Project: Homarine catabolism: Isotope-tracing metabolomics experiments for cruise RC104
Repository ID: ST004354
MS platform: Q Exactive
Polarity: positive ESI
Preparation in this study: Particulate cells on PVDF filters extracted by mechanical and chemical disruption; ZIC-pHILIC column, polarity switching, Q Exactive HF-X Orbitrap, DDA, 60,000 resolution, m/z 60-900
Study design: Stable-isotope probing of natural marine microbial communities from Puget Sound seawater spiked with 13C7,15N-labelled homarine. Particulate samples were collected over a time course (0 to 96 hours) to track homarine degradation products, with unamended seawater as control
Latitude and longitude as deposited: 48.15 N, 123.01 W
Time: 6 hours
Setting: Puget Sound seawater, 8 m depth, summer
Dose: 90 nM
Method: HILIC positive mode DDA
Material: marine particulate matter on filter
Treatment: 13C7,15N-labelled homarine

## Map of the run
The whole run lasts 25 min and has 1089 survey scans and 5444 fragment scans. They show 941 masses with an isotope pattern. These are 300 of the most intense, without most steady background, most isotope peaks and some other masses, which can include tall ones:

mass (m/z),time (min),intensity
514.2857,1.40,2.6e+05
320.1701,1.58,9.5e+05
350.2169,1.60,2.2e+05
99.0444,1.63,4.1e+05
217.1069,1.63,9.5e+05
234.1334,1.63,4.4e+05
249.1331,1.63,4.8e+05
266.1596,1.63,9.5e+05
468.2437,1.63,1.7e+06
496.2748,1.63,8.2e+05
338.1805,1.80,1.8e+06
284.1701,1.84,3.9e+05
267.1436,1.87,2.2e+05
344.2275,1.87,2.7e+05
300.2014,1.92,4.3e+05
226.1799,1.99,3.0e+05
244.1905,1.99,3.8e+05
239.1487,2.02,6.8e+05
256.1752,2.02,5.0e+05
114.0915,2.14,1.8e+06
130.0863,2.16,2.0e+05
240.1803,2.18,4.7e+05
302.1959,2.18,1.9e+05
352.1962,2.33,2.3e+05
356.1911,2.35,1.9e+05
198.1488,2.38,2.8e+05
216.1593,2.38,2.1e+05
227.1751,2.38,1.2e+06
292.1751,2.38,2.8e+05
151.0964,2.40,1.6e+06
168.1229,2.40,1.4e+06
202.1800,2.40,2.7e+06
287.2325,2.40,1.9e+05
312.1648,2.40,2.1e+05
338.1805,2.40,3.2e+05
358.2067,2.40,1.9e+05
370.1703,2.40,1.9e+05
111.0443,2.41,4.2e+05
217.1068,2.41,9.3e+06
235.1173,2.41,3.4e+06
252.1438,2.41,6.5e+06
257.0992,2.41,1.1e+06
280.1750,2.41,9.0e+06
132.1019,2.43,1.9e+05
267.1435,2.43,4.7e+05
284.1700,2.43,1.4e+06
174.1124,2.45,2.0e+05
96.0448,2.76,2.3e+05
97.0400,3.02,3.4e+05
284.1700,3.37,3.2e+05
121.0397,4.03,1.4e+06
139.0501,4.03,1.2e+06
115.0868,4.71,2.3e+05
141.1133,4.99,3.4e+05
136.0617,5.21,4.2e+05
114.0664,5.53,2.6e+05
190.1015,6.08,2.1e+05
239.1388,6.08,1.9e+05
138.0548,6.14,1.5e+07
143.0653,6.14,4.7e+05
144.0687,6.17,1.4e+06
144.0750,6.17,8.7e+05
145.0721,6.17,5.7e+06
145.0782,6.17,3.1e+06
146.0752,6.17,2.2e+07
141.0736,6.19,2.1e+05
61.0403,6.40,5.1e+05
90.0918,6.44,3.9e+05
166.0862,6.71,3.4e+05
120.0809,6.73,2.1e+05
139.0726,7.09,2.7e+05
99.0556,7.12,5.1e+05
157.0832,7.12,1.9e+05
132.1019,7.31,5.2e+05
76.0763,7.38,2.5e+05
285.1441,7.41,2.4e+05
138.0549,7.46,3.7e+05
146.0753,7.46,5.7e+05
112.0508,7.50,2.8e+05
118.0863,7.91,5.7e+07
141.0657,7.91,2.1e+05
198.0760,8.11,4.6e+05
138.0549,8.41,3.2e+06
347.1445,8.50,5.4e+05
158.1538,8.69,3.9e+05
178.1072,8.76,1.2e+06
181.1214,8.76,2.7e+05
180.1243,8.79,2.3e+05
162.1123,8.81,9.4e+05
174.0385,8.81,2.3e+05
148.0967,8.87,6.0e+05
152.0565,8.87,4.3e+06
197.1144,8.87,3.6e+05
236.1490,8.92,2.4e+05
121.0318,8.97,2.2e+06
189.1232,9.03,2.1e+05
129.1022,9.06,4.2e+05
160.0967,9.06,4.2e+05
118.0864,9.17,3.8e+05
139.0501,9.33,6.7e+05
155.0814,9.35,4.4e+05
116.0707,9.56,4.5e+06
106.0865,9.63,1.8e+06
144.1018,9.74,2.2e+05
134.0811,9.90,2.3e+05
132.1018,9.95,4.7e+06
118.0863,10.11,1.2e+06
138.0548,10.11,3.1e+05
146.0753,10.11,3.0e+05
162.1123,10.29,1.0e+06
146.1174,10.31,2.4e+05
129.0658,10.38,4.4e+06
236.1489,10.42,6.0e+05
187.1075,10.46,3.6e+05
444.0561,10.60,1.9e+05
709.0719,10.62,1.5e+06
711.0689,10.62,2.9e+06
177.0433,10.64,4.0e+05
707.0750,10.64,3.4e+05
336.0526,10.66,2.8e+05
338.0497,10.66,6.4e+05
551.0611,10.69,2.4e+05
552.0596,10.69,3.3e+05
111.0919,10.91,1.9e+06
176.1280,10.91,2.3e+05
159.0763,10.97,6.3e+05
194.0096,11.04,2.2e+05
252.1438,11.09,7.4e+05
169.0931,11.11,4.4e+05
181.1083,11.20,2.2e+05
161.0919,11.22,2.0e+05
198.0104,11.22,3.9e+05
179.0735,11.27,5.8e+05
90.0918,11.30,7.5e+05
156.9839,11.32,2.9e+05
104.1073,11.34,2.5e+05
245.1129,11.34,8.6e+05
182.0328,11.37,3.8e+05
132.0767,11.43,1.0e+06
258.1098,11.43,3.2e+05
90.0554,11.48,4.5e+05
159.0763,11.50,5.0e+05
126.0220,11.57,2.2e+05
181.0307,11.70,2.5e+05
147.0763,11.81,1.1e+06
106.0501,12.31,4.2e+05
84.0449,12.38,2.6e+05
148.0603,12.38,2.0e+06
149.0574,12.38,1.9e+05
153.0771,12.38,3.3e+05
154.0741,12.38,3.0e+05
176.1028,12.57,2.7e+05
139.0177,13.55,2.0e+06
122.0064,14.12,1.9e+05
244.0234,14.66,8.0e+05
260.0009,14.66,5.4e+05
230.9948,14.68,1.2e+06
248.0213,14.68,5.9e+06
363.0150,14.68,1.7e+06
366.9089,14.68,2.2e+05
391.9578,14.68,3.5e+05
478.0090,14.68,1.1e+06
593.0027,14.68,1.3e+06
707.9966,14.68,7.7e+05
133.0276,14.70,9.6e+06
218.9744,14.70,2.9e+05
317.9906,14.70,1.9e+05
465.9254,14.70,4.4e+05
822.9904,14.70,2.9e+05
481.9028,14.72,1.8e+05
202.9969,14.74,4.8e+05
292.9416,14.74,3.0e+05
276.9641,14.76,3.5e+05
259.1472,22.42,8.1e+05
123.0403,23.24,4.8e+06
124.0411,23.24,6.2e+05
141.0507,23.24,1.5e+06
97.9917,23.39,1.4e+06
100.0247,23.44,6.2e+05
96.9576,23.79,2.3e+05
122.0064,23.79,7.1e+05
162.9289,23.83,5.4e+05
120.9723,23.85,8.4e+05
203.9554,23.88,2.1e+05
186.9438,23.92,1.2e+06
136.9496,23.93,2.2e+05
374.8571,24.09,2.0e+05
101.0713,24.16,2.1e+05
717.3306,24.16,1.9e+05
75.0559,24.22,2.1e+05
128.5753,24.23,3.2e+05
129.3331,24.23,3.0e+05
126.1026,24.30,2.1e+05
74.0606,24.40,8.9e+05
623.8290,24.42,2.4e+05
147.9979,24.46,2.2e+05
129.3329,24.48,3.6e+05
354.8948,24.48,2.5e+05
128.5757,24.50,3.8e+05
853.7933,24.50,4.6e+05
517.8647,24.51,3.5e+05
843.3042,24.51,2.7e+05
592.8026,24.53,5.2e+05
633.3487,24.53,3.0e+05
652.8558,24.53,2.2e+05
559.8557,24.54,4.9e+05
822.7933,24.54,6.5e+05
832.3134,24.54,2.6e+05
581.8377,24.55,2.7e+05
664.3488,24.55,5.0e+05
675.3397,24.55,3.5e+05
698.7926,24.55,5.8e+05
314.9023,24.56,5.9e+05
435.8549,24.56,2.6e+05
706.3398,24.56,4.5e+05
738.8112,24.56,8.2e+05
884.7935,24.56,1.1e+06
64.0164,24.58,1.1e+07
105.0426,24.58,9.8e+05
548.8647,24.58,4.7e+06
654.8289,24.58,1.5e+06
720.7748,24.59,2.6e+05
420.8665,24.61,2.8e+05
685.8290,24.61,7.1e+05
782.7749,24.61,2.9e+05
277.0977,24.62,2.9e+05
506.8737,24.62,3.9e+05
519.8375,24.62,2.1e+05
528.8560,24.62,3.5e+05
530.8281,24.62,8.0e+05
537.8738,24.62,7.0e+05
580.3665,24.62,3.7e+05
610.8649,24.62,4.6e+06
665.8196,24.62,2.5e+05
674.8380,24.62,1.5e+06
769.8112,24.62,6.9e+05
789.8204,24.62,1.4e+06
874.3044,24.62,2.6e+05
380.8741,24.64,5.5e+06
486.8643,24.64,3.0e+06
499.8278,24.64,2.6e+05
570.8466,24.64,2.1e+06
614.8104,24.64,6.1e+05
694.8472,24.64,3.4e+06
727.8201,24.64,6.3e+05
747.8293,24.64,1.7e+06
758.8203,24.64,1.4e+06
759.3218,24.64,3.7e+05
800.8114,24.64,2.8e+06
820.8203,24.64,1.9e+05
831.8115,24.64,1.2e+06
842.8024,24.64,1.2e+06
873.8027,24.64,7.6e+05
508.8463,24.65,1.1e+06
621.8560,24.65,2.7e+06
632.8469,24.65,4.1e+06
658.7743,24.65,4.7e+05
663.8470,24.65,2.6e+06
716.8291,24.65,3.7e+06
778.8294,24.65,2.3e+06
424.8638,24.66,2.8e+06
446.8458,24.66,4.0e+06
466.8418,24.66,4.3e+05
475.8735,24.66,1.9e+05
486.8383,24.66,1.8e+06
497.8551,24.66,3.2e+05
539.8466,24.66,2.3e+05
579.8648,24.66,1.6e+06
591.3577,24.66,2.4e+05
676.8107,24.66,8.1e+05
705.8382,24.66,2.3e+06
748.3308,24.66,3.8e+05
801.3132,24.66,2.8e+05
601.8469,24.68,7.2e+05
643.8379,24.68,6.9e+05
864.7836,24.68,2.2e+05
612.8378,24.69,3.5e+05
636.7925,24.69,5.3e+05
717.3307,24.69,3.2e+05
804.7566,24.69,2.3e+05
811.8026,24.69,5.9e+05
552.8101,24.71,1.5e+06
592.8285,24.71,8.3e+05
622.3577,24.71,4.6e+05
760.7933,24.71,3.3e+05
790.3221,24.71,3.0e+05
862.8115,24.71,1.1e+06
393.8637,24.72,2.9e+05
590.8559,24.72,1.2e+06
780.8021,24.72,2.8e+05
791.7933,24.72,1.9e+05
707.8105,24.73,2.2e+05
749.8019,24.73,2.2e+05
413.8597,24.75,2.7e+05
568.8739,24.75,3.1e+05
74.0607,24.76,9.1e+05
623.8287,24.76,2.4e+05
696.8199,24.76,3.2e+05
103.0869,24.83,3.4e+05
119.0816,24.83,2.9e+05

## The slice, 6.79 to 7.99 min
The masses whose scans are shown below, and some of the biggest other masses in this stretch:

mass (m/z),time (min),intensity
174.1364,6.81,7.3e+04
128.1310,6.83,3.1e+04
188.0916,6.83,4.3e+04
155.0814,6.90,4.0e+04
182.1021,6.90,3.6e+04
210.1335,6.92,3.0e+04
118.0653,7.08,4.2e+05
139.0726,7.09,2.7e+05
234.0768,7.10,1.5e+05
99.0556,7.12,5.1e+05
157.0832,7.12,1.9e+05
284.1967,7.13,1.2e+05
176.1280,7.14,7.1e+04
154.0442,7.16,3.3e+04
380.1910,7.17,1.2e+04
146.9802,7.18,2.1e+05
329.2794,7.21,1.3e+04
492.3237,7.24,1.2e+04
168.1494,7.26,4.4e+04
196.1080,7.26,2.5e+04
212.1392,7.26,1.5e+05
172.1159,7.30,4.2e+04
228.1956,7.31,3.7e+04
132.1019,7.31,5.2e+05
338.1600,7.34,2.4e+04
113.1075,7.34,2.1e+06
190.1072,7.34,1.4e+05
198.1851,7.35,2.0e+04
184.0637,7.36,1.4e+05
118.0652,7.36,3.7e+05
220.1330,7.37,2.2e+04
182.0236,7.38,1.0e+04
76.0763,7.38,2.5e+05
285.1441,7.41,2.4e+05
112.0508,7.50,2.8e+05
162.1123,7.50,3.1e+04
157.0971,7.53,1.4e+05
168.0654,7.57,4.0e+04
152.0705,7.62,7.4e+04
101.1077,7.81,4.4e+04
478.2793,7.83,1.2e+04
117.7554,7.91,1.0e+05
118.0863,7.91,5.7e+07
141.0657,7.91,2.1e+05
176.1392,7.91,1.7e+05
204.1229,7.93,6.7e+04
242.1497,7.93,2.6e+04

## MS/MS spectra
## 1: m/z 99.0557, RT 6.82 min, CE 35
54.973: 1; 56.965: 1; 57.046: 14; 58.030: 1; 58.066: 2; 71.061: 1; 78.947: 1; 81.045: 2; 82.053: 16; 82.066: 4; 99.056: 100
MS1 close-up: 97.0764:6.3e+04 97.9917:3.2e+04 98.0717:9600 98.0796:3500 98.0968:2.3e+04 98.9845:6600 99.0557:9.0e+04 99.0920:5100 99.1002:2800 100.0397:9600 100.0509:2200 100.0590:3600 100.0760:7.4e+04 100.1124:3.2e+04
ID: Best ion formula, uncertain: C4H7N2O+.
Assigned peaks: 99.056 precursor | 81.045 C4H5N2+ | 71.061 C3H7N2+ | 58.030 C2H4NO+ | 57.046 C2H5N2+

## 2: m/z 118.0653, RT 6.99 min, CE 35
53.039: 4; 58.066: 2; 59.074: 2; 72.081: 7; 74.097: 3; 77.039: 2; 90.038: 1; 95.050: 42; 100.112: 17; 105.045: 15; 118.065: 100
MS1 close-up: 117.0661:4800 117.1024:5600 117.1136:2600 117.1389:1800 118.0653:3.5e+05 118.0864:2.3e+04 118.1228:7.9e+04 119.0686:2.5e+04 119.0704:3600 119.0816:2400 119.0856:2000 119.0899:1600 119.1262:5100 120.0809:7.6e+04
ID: Composition C8H8N+; not identified further.

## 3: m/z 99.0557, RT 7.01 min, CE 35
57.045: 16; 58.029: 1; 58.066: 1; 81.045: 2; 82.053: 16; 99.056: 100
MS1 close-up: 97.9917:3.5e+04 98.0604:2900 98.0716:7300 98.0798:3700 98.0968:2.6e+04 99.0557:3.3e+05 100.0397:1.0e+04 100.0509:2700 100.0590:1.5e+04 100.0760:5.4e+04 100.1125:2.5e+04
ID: Best ion formula, uncertain: C4H7N2O+.
Assigned peaks: 99.056 precursor | 81.045 C4H5N2+ | 58.029 C2H4NO+ | 57.045 C2H5N2+

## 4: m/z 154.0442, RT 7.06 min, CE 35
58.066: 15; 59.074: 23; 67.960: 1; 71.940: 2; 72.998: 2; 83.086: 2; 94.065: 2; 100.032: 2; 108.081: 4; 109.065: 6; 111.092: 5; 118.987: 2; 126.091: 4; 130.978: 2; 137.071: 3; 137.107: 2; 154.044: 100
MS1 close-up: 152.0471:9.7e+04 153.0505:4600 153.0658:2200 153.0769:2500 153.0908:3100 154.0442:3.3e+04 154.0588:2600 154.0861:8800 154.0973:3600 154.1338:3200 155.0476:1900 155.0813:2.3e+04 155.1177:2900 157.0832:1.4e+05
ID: By mass alone: 109.065 C7H9O+, 94.065 C6H8N+.

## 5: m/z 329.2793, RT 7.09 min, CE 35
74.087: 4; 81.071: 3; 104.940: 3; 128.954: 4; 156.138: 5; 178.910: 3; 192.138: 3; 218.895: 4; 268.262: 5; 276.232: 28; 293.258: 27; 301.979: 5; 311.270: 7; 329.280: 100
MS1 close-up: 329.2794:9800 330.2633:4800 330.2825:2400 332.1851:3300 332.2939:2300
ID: Composition C18H37N2O3+; not identified further.

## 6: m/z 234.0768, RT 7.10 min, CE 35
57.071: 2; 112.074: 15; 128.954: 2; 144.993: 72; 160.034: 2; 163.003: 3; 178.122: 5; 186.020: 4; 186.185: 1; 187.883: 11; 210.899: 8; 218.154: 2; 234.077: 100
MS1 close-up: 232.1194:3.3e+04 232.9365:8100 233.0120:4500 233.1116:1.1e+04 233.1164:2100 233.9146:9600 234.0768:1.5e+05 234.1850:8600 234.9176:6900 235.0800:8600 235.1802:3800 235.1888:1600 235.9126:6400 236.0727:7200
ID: [M+Na]+ of C7H17NO4S; best candidate, uncertain: C[N+](C)(CCO)CCCS(=O)(=O)[O-].
Chance of each structure for C7H17NO4S [M+Na]+: C[N+](C)(CCO)CCCS(=O)(=O)[O-]: 0.54 | something else: 0.46
Assigned peaks: 234.077 precursor | 163.003 C3H8NaO4S+ | 144.993 C3H6NaO3S+ | 112.074 C4H11NNaO+

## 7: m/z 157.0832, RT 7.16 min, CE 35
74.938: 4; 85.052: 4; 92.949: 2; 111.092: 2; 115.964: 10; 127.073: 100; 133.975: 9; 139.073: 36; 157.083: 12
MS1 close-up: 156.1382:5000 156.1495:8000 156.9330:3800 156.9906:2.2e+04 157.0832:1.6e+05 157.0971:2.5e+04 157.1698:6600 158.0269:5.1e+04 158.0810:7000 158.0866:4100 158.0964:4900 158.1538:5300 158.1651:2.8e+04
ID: [M+H]+ of C4H8N6O; best candidate, uncertain: [(4,6-diamino-1,3,5-triazin-2-yl)amino]methanol, Nc1nc(N)nc(NCO)n1.
Chance of each structure for C4H8N6O [M+H]+: [(4,6-diamino-1,3,5-triazin-2-yl)amino]methanol, Nc1nc(N)nc(NCO)n1: 0.64 | something else: 0.36

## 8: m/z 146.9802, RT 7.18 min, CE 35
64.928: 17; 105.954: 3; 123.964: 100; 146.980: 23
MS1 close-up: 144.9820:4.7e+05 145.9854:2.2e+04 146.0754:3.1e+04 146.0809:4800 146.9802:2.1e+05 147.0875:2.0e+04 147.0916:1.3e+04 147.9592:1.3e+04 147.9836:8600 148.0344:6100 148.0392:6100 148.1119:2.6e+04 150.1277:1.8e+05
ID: Reads as magnesium adduct ion (MgC2H4N2O2Cl+).

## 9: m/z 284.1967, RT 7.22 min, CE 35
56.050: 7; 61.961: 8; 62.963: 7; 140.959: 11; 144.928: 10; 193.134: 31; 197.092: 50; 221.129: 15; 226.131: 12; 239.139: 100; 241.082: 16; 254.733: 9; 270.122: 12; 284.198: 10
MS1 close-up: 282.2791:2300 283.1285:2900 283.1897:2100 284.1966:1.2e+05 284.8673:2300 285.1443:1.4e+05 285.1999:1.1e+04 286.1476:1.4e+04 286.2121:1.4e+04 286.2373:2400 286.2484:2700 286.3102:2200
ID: Best ion formula, uncertain: C14H26N3O3+. This scan alone may not settle the call.
Assigned peaks: 284.198 precursor | 239.139 C12H19N2O3+ | 226.131 C11H18N2O3+• | 221.129 C12H17N2O2+ | 197.092 C9H13N2O3+ | 193.134 C11H17N2O+ | 56.050 C3H6N+

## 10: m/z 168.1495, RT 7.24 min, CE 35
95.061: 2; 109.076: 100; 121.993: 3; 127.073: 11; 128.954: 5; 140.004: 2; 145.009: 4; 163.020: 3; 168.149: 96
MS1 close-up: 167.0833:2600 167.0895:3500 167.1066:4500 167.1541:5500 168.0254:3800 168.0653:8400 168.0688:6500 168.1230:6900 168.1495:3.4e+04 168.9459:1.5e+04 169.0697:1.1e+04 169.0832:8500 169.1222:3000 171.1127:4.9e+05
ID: C9H18N3+; most likely C9H17N3 as [M+H]+. No structure assigned.
Chance of each structure for C9H17N3 [M+H]+: N-[2-(1H-imidazol-5-yl)ethyl]-N-methylpropan-2-amine, CC(C)N(C)CCc1cnc[nH]1: 0.07 | N-[2-(1H-imidazol-5-yl)ethyl]-N-methylpropan-1-amine, CCCN(C)CCc1cnc[nH]1: 0.06 | something else: 0.87
Assigned peaks: 168.149 precursor | 109.076 C6H9N2+

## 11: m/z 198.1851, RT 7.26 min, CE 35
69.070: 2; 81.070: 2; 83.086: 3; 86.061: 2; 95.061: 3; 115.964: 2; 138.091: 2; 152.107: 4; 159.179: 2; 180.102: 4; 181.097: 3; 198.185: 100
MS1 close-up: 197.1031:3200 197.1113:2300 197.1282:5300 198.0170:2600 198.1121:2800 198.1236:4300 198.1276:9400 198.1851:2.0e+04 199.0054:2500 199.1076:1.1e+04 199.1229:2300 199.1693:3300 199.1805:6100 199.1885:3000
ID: Best ion formula, uncertain: C12H24NO+.

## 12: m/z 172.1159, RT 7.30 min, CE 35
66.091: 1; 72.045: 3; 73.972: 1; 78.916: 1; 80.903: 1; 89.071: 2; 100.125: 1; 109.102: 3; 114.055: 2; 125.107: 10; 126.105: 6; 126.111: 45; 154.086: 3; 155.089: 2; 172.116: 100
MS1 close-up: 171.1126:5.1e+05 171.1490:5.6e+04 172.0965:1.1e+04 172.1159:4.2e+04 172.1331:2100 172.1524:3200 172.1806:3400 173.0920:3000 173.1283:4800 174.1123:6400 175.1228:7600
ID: Composition C8H15N2O2+; not identified further. What was isolated is the M+1 isotope of that ion.

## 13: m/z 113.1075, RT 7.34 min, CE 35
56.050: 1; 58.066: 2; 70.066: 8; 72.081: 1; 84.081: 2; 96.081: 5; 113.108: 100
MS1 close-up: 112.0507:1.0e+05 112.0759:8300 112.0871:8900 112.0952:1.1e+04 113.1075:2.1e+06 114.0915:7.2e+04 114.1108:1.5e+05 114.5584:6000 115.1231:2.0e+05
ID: C6H13N2+; most likely C6H12N2 as [M+H]+. No structure assigned.
Assigned peaks: 113.108 precursor | 96.081 C6H10N+ | 84.081 C5H10N+ | 72.081 C4H10N+ | 70.066 C4H8N+ | 58.066 C3H8N+ | 56.050 C3H6N+

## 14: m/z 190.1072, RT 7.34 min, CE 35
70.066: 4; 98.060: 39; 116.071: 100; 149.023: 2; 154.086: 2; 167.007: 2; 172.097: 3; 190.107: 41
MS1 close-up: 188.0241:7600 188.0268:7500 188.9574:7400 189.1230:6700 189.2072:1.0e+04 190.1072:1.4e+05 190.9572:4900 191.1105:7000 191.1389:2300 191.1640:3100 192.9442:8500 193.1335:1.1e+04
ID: Composition C8H16NO4+; not identified further. Likely class: Carboxylic acids and derivatives.
Assigned peaks: 190.107 precursor | 116.071 C5H10NO2+ | 98.060 C5H8NO+ | 70.066 C4H8N+

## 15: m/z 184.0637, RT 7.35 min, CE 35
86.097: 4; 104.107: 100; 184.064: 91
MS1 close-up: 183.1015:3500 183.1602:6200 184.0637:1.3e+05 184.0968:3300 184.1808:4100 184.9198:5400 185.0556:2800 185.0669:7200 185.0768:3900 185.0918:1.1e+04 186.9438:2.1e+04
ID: Composition C5H14NO4S+; not identified further. Likely class: Organic sulfuric acids and derivatives.
Assigned peaks: 184.064 precursor | 104.107 C5H14NO+

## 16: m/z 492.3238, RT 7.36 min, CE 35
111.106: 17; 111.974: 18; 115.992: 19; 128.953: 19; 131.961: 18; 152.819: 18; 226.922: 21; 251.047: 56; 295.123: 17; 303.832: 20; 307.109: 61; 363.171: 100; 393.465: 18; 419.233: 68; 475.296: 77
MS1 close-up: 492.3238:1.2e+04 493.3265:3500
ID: Best ion formula, uncertain: C28H47NO4P+. This scan alone may not settle the call.

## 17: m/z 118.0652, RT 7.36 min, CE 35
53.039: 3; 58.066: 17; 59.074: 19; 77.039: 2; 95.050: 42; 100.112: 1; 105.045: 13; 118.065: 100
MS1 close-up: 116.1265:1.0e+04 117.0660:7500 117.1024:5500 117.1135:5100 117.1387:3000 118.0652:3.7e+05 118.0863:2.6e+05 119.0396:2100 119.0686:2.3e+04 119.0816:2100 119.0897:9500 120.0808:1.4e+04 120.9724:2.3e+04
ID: Best ion formula, uncertain: C8H8N+.

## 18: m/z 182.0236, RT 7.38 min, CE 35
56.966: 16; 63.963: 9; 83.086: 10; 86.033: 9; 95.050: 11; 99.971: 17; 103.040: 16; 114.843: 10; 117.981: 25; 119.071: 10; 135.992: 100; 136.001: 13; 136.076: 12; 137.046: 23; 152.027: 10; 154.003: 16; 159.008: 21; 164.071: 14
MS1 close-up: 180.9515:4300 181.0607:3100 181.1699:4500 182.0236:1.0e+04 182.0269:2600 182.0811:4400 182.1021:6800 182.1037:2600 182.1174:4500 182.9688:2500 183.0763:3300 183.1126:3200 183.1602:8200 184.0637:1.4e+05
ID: Reads as calcium adduct ion (CaC5H8N3O2+). The spectrum may be mixed.

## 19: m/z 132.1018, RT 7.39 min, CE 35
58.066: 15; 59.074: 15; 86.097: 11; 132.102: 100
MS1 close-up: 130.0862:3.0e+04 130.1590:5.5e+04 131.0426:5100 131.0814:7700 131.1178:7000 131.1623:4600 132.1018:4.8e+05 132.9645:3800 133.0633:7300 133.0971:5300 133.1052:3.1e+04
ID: Composition C6H14NO2+; not identified further.
Chance of each structure for C6H13NO2 [M+H]+: Alanine betaine, CC(C(=O)[O-])[N+](C)(C)C: 0.27 | something else: 0.73
Assigned peaks: 132.102 precursor | 86.097 C5H12N+ | 58.066 C3H8N+

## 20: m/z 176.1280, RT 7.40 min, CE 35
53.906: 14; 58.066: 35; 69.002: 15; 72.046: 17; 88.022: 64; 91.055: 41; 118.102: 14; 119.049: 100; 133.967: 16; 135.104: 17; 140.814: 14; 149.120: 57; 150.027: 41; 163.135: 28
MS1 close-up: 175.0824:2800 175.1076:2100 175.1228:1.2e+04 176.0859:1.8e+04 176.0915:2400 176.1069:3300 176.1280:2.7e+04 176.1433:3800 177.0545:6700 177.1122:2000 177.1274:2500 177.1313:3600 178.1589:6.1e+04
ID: Best ion formula, uncertain: C8H18NO3+. Some main peaks are unassigned, so the spectrum may be mixed. The spectrum may be mixed.

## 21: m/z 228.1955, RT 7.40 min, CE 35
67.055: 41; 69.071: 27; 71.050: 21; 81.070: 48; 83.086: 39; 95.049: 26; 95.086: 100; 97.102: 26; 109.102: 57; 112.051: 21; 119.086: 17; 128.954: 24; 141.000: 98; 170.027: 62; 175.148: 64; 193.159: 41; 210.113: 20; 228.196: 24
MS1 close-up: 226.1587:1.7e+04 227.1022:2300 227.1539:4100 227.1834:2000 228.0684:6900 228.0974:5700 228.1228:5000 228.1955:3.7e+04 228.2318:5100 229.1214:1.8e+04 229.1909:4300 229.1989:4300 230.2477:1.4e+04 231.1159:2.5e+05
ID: Composition C13H26NO2+; not identified further.
Assigned peaks: 228.196 precursor | 193.159 C13H21O+ | 175.148 C13H19+ | 119.086 C9H11+ | 109.102 C8H13+ | 97.102 C7H13+ | 95.086 C7H11+ | 95.049 C6H7O+ | 83.086 C6H11+ | 81.070 C6H9+ | 71.050 C4H7O+ | 69.071 C5H9+ | 67.055 C5H7+

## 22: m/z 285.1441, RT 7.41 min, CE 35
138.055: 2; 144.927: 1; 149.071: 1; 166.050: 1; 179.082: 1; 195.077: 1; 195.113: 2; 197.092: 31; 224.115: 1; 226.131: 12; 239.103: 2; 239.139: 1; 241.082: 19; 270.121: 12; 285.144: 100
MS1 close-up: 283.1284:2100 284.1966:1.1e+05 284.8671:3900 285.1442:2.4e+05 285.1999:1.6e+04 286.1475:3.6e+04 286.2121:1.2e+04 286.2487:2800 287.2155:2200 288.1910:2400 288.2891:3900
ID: Palythene, C13H20N2O5, [M+H]+, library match (level 2). SMILES CC=CNC1=C(OC)C(=NCC(=O)O)CC(O)(CO)C1 Could also be CCC=NC1=C(OC)C(=NCC(=O)O)CC(O)(CO)C1.
Assigned peaks: 285.144 precursor | 270.121 C12H18N2O5+• | 241.082 C10H13N2O5+ | 239.103 C11H15N2O4+ | 226.131 C11H18N2O3+• | 197.092 C9H13N2O3+ | 195.113 C10H15N2O2+ | 179.082 C9H11N2O2+ | 138.055 C7H8NO2+

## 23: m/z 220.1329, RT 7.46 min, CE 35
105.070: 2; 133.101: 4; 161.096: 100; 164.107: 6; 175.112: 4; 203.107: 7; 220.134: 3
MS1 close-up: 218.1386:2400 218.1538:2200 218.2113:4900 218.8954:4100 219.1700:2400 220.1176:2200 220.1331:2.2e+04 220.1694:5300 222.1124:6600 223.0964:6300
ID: Composition C13H18NO2+; not identified further.
Assigned peaks: 220.134 precursor | 203.107 C13H15O2+ | 164.107 C10H14NO+ | 161.096 C11H13O+

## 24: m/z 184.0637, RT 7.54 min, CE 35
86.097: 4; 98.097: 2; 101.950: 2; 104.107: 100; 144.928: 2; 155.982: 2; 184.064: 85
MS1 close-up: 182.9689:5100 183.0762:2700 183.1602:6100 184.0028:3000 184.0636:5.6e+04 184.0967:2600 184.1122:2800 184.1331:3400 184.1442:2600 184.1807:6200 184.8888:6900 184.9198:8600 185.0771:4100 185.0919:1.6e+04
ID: Composition C5H14NO4S+; not identified further.
Assigned peaks: 184.064 precursor | 104.107 C5H14NO+

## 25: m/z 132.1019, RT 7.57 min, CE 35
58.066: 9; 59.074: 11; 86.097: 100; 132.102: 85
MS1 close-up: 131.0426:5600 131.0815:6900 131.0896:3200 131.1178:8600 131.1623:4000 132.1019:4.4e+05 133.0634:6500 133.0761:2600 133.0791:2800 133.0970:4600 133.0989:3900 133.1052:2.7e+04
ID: C6H14NO2+; most likely C6H13NO2 as [M+H]+. No structure assigned.
Chance of each structure for C6H13NO2 [M+H]+: Alanine betaine, CC(C(=O)[O-])[N+](C)(C)C: 0.25 | Leucine, CC(C)CC(N)C(=O)O: 0.06 | Isoleucine, CCC(C)C(N)C(=O)O: 0.06 | something else: 0.63
Assigned peaks: 132.102 precursor | 86.097 C5H12N+ | 58.066 C3H8N+

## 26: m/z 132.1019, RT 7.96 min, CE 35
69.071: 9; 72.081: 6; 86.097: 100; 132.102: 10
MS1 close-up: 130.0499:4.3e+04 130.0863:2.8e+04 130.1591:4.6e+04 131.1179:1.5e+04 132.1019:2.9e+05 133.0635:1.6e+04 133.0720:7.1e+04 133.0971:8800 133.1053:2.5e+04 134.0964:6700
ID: [M+H]+ of C6H13NO2; a weak lead is Leucine, CC(C)CC(N)C(=O)O or something close to it. Likely class: Carboxylic acids and derivatives.
Assigned peaks: 132.102 precursor | 86.097 C5H12N+ | 72.081 C4H10N+ | 69.071 C5H9+

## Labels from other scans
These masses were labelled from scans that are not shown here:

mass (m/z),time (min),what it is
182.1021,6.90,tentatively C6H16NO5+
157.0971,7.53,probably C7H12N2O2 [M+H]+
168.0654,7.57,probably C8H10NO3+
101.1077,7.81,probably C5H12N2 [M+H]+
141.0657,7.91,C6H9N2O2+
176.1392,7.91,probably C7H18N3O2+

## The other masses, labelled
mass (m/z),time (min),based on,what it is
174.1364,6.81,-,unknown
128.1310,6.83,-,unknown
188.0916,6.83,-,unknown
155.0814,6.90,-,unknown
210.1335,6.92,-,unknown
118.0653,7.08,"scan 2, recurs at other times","probably C8H8N+ (perhaps background, or a peak's tail)"
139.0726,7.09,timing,probably [M+H-H2O]+ of the molecule that gives 157.0832 (C4H8N6O)
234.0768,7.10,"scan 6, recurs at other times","tentatively C[N+](C)(CCO)CCCS(=O)(=O)[O-], C7H17NO4S [M+Na]+, usually a lab contaminant (perhaps background, or a peak's tail)"
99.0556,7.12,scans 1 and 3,tentatively C4H7N2O+
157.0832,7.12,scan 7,"tentatively [(4,6-diamino-1,3,5-triazin-2-yl)amino]methanol, C4H8N6O [M+H]+"
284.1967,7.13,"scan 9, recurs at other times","tentatively C14H26N3O3+ (perhaps background, or a peak's tail)"
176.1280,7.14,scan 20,tentatively C8H18NO3+ (the spectrum may be mixed)
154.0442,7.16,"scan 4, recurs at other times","unknown (perhaps background, or a peak's tail)"
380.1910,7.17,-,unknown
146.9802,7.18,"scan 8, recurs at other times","probably a magnesium adduct ion (perhaps background, or a peak's tail)"
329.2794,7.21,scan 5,probably C18H37N2O3+
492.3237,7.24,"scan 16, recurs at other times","tentatively C28H47NO4P+ (perhaps background, or a peak's tail)"
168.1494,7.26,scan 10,probably C9H17N3 [M+H]+
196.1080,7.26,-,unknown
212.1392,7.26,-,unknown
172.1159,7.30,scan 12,perhaps an isotope peak of C8H15N2O2+
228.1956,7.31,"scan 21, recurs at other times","C13H26NO2+ (perhaps background, or a peak's tail)"
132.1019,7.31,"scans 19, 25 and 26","tentatively Leucine or an isomer, C6H13NO2 [M+H]+"
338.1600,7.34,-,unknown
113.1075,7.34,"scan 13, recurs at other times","probably C6H12N2 [M+H]+ (perhaps background, or a peak's tail)"
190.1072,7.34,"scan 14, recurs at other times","C8H16NO4+ (perhaps background, or a peak's tail)"
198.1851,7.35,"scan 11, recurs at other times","tentatively C12H24NO+ (perhaps background, or a peak's tail)"
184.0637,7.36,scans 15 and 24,C5H14NO4S+
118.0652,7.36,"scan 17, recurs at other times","tentatively C8H8N+ (perhaps background, or a peak's tail)"
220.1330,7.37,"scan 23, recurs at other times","C13H18NO2+ (perhaps background, or a peak's tail)"
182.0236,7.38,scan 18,probably a calcium adduct ion
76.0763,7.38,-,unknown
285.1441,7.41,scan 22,"putatively Palythene or an isomer, C13H20N2O5 [M+H]+"
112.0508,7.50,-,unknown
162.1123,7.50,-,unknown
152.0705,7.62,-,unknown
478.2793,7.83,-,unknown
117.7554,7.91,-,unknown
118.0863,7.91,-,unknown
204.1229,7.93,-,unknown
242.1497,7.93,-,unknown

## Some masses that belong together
- At 7.12 min, 2 masses probably come from one molecule, tentatively [(4,6-diamino-1,3,5-triazin-2-yl)amino]methanol (C4H8N6O): 157.0832 [M+H]+ and 139.0726 [M+H-H2O]+.